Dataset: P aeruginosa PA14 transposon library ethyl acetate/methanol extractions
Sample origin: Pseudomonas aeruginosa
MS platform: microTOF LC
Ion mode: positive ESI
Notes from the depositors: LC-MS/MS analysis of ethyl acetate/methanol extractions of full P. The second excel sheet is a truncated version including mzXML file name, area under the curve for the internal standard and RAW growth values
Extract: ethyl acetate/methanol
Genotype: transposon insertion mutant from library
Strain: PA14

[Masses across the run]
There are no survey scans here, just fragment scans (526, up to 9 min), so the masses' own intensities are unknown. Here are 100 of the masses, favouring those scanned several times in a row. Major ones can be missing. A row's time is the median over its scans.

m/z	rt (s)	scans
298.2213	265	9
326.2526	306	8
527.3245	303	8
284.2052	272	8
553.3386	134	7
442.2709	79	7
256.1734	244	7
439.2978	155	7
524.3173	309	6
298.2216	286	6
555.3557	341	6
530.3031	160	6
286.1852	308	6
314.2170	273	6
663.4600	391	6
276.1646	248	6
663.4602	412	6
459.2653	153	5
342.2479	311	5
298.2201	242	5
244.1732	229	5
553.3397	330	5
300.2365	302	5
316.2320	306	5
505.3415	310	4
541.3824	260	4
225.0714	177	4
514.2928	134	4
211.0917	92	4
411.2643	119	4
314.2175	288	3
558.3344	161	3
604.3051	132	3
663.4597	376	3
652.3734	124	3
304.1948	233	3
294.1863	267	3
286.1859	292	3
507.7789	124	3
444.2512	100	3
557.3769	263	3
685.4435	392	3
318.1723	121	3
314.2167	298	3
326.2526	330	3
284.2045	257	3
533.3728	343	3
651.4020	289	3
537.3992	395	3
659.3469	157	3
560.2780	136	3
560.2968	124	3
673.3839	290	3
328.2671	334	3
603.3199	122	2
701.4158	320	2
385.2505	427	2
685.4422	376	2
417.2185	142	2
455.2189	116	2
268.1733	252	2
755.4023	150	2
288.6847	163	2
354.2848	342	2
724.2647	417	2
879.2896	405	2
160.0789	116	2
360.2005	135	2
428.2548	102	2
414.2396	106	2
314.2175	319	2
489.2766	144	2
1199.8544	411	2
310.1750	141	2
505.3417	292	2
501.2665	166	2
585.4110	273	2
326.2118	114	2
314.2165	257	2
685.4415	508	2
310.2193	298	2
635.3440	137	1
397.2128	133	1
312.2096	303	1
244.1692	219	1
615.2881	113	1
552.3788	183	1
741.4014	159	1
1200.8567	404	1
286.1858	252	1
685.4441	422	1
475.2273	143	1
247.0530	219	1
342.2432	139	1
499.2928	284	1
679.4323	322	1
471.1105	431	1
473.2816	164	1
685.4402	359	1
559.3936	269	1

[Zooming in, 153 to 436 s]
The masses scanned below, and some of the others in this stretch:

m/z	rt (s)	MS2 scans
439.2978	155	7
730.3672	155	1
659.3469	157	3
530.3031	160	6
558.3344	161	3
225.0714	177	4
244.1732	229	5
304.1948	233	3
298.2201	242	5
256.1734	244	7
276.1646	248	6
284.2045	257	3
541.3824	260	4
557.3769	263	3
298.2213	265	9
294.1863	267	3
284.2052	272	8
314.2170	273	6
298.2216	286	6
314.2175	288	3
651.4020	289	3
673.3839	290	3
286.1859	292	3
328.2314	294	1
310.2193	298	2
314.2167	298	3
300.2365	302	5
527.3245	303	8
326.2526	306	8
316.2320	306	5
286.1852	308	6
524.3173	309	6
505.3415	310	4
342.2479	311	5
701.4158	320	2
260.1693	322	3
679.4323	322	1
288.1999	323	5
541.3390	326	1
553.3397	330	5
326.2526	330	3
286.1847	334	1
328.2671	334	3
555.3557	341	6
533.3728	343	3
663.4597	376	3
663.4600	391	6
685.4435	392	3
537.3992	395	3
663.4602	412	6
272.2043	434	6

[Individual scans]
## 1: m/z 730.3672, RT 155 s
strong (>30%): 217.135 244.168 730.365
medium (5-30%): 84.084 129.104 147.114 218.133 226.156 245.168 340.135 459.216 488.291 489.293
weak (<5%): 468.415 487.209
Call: Ion C35H52N7O8S+, likely [M+H]+ of C35H51N7O8S; structure open. Likely class: Polypeptides.
Peak assignments: 730.365 precursor; 245.168 C12H25N2OS+; 218.133 C9H20N3OS+; 147.114 C6H15N2O2+
Candidates for C35H51N7O8S [M+H]+, with the chance of each: CSCCC(NC(=O)C1CCC(=O)N1)C(=O)N1CCCC1C(=O)NC(Cc1ccccc1)C(=O)N1CCCC1C(=O)NC(CCCCN)C(=O)O (in silico): 0.22; other: 0.78

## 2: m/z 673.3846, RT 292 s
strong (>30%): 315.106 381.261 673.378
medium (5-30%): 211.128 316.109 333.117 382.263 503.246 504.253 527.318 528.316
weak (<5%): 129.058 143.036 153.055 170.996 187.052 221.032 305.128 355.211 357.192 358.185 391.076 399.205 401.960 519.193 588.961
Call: [M+Na]+ of C32H58O13; a weak lead is Rha-Rha-C10-C10, CCCCCCCC(CC(=O)O)OC(=O)CC(CCCCCCC)OC1OC(C)C(O)C(O)C1OC1OC(C)C(O)C(O)C1O or something close to it. Likely class: Fatty Acyls.
Peak assignments: 673.378 precursor; 527.318 C26H48NaO9+ (loss of C6H10O4); 399.205 C20H31O8+; 221.032 C7H9O8+; 153.055 C8H9O3+

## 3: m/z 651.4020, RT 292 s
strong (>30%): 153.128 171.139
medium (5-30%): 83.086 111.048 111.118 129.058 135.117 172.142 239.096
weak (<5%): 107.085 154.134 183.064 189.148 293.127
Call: Comes out with scan 2, and together they fit one molecule, C32H58O13, as [M+Na]+ there and [M+H]+ here. The ion is then C32H59O13+.
Peak assignments: 293.127 C12H21O8+; 189.148 C10H21O3+; 183.064 C9H11O4+; 171.139 C10H19O2+; 153.128 C10H17O+; 135.117 C10H15+; 111.118 C8H15+; 107.085 C8H11+; 83.086 C6H11+

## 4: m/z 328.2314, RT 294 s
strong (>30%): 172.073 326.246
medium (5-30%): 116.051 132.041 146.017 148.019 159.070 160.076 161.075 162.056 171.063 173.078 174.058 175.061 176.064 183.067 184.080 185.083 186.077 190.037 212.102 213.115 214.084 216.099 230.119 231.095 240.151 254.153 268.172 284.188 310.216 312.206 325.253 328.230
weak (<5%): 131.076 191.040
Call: Composition C21H30NO2+; not identified further. This scan alone may not settle the call. Some main peaks are unassigned, so the spectrum may be mixed.

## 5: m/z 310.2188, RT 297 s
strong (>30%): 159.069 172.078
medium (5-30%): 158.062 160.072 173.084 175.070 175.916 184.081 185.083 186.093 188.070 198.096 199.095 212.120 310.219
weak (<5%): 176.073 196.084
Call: Best ion formula, uncertain: C21H28NO+.
Peak assignments: 310.219 precursor; 186.093 C12H12NO+ (loss of C9H16); 158.062 C10H8NO+ (loss of C11H20)

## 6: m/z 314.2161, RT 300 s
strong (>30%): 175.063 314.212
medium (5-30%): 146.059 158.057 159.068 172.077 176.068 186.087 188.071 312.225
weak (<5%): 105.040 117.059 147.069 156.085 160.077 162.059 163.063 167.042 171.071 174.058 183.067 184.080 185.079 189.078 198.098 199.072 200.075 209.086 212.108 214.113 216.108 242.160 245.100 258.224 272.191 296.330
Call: Best ion formula, uncertain: C20H28NO2+.
Peak assignments: 314.212 precursor; 258.224 C18H28N+ (loss of C2O2); 212.108 C14H14NO+ (loss of C6H14O); 188.071 C11H10NO2+ (loss of C9H18); 172.077 C11H10NO+ (loss of C9H18O); 160.077 C10H10NO+ (loss of C10H18O); 146.059 C9H8NO+ (loss of C11H20O)
Candidates for C20H27NO2 [M+H]+, with the chance of each: 1-hydroxy-2-[(Z)-undec-4-enyl]quinolin-4-one, CCCCCCC=CCCCc1cc(=O)c2ccccc2n1O: 0.07; 1-methoxy-3-methyl-2-[(E)-non-2-enyl]quinolin-4-one, CCCCCCC=CCc1c(C)c(=O)c2ccccc2n1OC: 0.05; other: 0.88

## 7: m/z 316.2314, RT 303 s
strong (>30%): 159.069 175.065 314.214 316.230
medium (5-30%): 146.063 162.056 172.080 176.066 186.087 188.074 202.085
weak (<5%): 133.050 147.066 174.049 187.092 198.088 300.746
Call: Ion C20H30NO2+, likely [M+H]+ of C20H29NO2; structure open.

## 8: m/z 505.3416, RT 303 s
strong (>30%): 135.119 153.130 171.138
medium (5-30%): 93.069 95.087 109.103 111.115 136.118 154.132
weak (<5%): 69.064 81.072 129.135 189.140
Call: [M+H]+ of C26H48O9; probably Rha-C10-C10, CCCCCCCC(CC(=O)O)OC(=O)CC(CCCCCCC)OC1OC(C)C(O)C(O)C1O or a near isomer. Some main peaks are unassigned, so the spectrum may be mixed.

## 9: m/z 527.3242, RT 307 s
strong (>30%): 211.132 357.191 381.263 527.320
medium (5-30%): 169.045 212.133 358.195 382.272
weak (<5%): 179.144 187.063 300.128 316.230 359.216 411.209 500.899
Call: [M+Na]+ of C26H48O9; probably Rha-C10-C10, CCCCCCCC(CC(=O)O)OC(=O)CC(CCCCCCC)OC1OC(C)C(O)C(O)C1O or a near isomer. Likely class: Fatty Acyls.
Peak assignments: 527.320 precursor; 179.144 C12H19O+

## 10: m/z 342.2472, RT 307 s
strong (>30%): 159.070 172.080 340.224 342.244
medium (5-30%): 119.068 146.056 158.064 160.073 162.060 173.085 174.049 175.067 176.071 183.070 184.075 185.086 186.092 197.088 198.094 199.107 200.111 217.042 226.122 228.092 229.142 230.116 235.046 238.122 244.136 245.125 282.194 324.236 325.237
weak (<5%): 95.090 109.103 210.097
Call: Best ion formula, uncertain: C22H32NO2+.

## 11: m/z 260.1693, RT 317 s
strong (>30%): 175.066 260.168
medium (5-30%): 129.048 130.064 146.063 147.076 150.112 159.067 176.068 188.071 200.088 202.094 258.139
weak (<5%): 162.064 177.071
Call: Reads as calcium adduct ion (CaC15H26N+). This scan alone may not settle the call.

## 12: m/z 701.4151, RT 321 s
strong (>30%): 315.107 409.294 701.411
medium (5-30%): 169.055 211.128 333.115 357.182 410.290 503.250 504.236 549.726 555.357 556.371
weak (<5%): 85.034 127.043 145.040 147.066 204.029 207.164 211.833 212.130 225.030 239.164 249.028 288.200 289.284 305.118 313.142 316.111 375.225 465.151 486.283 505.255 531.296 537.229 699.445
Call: Ion C34H62NaO13+, likely [M+Na]+ of C34H62O13; structure open. Likely class: Fatty Acyls.
Peak assignments: 701.411 precursor; 555.357 C30H51O9+; 531.296 C23H47O13+ (loss of C11H15Na); 211.128 C10H20NaO3+; 147.066 C6H11O4+

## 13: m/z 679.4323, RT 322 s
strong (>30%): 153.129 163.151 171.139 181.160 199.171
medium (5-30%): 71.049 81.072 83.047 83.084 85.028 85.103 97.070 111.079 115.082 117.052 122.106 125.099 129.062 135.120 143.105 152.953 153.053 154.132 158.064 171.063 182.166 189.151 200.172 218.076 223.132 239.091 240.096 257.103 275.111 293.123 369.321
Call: Appears at about the same time as scan 12, and the two masses fit one molecule, C34H62O13, as [M+Na]+ there and [M+H]+ here. [M+H]+ of C34H62O13; a weak lead is CCCCCCCCCC(CC(=O)OC(CCCCCCC)CC(=O)O)OC1OC(C)C(O)C(O)C1OC1OC(C)C(O)C(O)C1O or something close to it. Likely class: Fatty Acyls.
Peak assignments: 293.123 C12H21O8+; 275.111 C12H19O7+; 257.103 C12H17O6+; 239.091 C12H15O5+; 223.132 C13H19O3+; 199.171 C12H23O2+; 181.160 C12H21O+; 171.139 C10H19O2+; 171.063 C8H11O4+; 153.129 C10H17O+; 153.053 C8H9O3+; 111.079 C7H11O+; 85.103 C6H13+; 85.028 C4H5O2+; 83.084 C6H11+; 71.049 C4H7O+
Candidates for C34H62O13 [M+H]+, with the chance of each: CCCCCCCCCC(CC(=O)OC(CCCCCCC)CC(=O)O)OC1OC(C)C(O)C(O)C1OC1OC(C)C(O)C(O)C1O: 0.17; CCCCCCCCCC(CC(=O)O)OC(=O)CC(CCCCCCC)OC1OC(C)C(O)C(O)C1OC1OC(C)C(O)C(O)C1O: 0.14; other: 0.69

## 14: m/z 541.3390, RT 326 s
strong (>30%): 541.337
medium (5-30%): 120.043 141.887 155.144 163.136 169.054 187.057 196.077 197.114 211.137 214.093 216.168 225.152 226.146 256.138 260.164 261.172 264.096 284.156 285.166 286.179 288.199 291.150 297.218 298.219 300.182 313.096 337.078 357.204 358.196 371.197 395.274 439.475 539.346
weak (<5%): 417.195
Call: Composition C27H50NaO9+; not identified further. This scan alone may not settle the call.

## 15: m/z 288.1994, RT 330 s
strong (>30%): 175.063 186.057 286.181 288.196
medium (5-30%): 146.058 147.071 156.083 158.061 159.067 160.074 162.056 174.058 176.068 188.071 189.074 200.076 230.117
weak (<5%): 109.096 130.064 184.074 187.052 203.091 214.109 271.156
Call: Reads as magnesium adduct ion (MgC14H29N2ONa+).

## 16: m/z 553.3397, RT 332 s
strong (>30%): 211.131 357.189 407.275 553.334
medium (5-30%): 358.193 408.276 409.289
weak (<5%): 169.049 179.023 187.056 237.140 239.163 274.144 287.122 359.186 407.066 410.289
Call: Ion C28H50NaO9+, likely [M+Na]+ of C28H50O9; structure open. Likely class: Fatty Acyls.
Peak assignments: 553.334 precursor; 409.289 C22H42NaO5+ (loss of C6H8O4); 407.275 C22H40NaO5+ (loss of C6H10O4)
Candidates for C28H50O9 [M+Na]+, with the chance of each: CCCCCCC=CCC(CC(=O)OC(CCCCCCC)CC(=O)O)OC1OC(C)C(O)C(O)C1O: 0.12; CCCCCCCC=CC(CC(=O)O)OC(=O)CC(CCCCCCC)OC1OC(C)C(O)C(O)C1O (in silico): 0.11; other: 0.77

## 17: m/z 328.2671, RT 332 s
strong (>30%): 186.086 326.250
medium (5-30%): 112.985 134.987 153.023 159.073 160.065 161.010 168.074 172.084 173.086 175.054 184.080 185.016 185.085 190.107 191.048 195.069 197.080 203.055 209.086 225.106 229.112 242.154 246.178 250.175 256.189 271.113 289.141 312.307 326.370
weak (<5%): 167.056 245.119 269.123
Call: Best ion formula, uncertain: C22H34NO+. This scan alone may not settle the call.

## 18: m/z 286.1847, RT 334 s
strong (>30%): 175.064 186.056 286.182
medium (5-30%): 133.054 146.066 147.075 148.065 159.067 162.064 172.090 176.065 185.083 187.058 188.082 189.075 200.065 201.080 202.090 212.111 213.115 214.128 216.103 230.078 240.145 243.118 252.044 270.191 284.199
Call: Reads as calcium adduct ion (CaC15H29NNa+). This scan alone may not settle the call.

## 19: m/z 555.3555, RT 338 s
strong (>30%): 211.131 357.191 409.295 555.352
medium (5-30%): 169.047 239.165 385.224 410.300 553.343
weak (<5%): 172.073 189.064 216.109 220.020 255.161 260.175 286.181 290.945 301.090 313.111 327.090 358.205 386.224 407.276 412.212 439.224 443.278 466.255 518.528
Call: [M+Na]+ of C28H52O9; a weak lead is CCCCCCCCCC(CC(=O)O)OC(=O)CC(CCCCCCC)OC1OC(C)C(O)C(O)C1O or something close to it. Likely class: Fatty Acyls.
Peak assignments: 555.352 precursor; 407.276 C22H40NaO5+ (loss of C6H12O4); 255.161 C14H23O4+; 239.165 C14H23O3+; 169.047 C6H10NaO4+
Candidates for C28H52O9 [M+Na]+, with the chance of each: CCCCCCCCCC(CC(=O)O)OC(=O)CC(CCCCCCC)OC1OC(C)C(O)C(O)C1O: 0.41; CCCCCCCCCC(CC(=O)OC(CCCCCCC)CC(=O)O)OC1OC(C)C(O)C(O)C1O: 0.14; other: 0.45

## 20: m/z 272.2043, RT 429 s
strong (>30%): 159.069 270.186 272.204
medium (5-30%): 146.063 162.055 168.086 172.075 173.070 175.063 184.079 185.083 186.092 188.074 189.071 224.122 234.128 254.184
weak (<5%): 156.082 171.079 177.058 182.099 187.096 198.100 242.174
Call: Ion C18H26NO+, likely [M+H]+ of C18H25NO; structure open. Likely class: Quinolines and derivatives.
Peak assignments: 272.204 precursor; 186.092 C12H12NO+ (loss of C6H14); 172.075 C11H10NO+ (loss of C7H16); 171.079 C12H11O+ (loss of C6H15N); 156.082 C11H10N+ (loss of C7H16O)
Candidates for C18H25NO [M+H]+, with the chance of each: 2-Nonylquinolin-4(1h)-One, CCCCCCCCCc1cc(=O)c2ccccc2[nH]1: 0.45; 3-methyl-2-octyl-1H-quinolin-4-one, CCCCCCCCc1[nH]c2ccccc2c(=O)c1C: 0.13; other: 0.42

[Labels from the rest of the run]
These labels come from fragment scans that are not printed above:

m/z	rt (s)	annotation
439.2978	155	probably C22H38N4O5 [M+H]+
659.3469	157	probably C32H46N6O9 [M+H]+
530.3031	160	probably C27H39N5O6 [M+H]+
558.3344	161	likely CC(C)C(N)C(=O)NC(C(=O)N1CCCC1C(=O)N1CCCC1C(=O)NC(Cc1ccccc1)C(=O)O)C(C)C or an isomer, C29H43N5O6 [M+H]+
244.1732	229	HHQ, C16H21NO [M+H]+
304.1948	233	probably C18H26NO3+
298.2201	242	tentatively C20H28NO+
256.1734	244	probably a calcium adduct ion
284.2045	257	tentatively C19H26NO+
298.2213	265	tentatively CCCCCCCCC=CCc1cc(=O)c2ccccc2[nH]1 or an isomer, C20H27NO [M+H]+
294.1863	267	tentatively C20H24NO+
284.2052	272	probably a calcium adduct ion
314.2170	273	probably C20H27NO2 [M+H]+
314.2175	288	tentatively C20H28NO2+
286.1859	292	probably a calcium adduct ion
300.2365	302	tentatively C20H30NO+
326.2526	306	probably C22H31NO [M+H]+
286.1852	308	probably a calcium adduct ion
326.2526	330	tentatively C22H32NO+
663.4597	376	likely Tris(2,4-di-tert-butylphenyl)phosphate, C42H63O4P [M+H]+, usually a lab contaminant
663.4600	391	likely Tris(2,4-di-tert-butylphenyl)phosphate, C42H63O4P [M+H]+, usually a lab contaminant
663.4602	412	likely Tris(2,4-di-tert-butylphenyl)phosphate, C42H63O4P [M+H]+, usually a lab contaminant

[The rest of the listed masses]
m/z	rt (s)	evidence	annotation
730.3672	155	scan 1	probably C35H51N7O8S [M+H]+
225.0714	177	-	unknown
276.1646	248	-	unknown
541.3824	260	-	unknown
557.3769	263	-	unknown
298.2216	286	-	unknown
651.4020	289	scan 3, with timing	probably [M+H]+ of the molecule that gives 673.3839 (tentatively Rha-Rha-C10-C10 or an isomer)
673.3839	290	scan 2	tentatively Rha-Rha-C10-C10 or an isomer, C32H58O13 [M+Na]+
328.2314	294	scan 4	probably C21H30NO2+ (the spectrum may be mixed)
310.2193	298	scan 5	tentatively C21H28NO+
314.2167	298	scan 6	tentatively C20H28NO2+
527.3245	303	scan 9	likely Rha-C10-C10 or an isomer, C26H48O9 [M+Na]+
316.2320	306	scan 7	probably C20H29NO2 [M+H]+
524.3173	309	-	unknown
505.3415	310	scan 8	likely Rha-C10-C10 or an isomer, C26H48O9 [M+H]+ (the spectrum may be mixed)
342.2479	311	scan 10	tentatively C22H32NO2+
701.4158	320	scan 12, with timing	probably [M+Na]+ of the molecule that gives 679.4323 (C34H62O13)
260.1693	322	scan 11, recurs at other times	probably a calcium adduct ion (perhaps background, or a peak's tail)
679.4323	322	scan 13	tentatively CCCCCCCCCC(CC(=O)OC(CCCCCCC)CC(=O)O)OC1OC(C)C(O)C(O)C1OC1OC(C)C(O)C(O)C1O or an isomer, C34H62O13 [M+H]+
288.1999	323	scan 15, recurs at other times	probably a magnesium adduct ion (perhaps background, or a peak's tail)
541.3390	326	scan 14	probably C27H50NaO9+
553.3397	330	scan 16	probably C28H50O9 [M+Na]+
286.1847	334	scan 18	probably a calcium adduct ion
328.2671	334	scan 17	tentatively C22H34NO+
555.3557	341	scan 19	tentatively CCCCCCCCCC(CC(=O)O)OC(=O)CC(CCCCCCC)OC1OC(C)C(O)C(O)C1O or an isomer, C28H52O9 [M+Na]+
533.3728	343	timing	probably [M+H]+ of the molecule that gives 555.3557 (C28H52O9)
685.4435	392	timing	probably [M+Na]+ of the molecule that gives 663.4600 (likely Tris(2,4-di-tert-butylphenyl)phosphate), usually a lab contaminant
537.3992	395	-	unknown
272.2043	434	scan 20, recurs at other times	probably C18H25NO [M+H]+ (perhaps background, or a peak's tail)

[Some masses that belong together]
- At 290 s, 2 masses probably come from one molecule, tentatively Rha-Rha-C10-C10 or an isomer (C32H58O13): 673.3839 [M+Na]+ and 651.4020 [M+H]+.
- At 322 s, 2 masses probably come from one molecule, tentatively CCCCCCCCCC(CC(=O)OC(CCCCCCC)CC(=O)O)OC1OC(C)C(O)C(O)C1OC1OC(C)C(O)C(O)C1O or an isomer (C34H62O13): 679.4323 [M+H]+ and 701.4158 [M+Na]+.
- At 341 s, 2 masses probably come from one molecule, tentatively CCCCCCCCCC(CC(=O)O)OC(=O)CC(CCCCCCC)OC1OC(C)C(O)C(O)C1O or an isomer (C28H52O9): 555.3557 [M+Na]+ and 533.3728 [M+H]+.
- At 391 s, 2 masses probably come from one molecule, likely Tris(2,4-di-tert-butylphenyl)phosphate (C42H63O4P), usually a lab contaminant: 663.4600 [M+H]+ and 685.4435 [M+Na]+.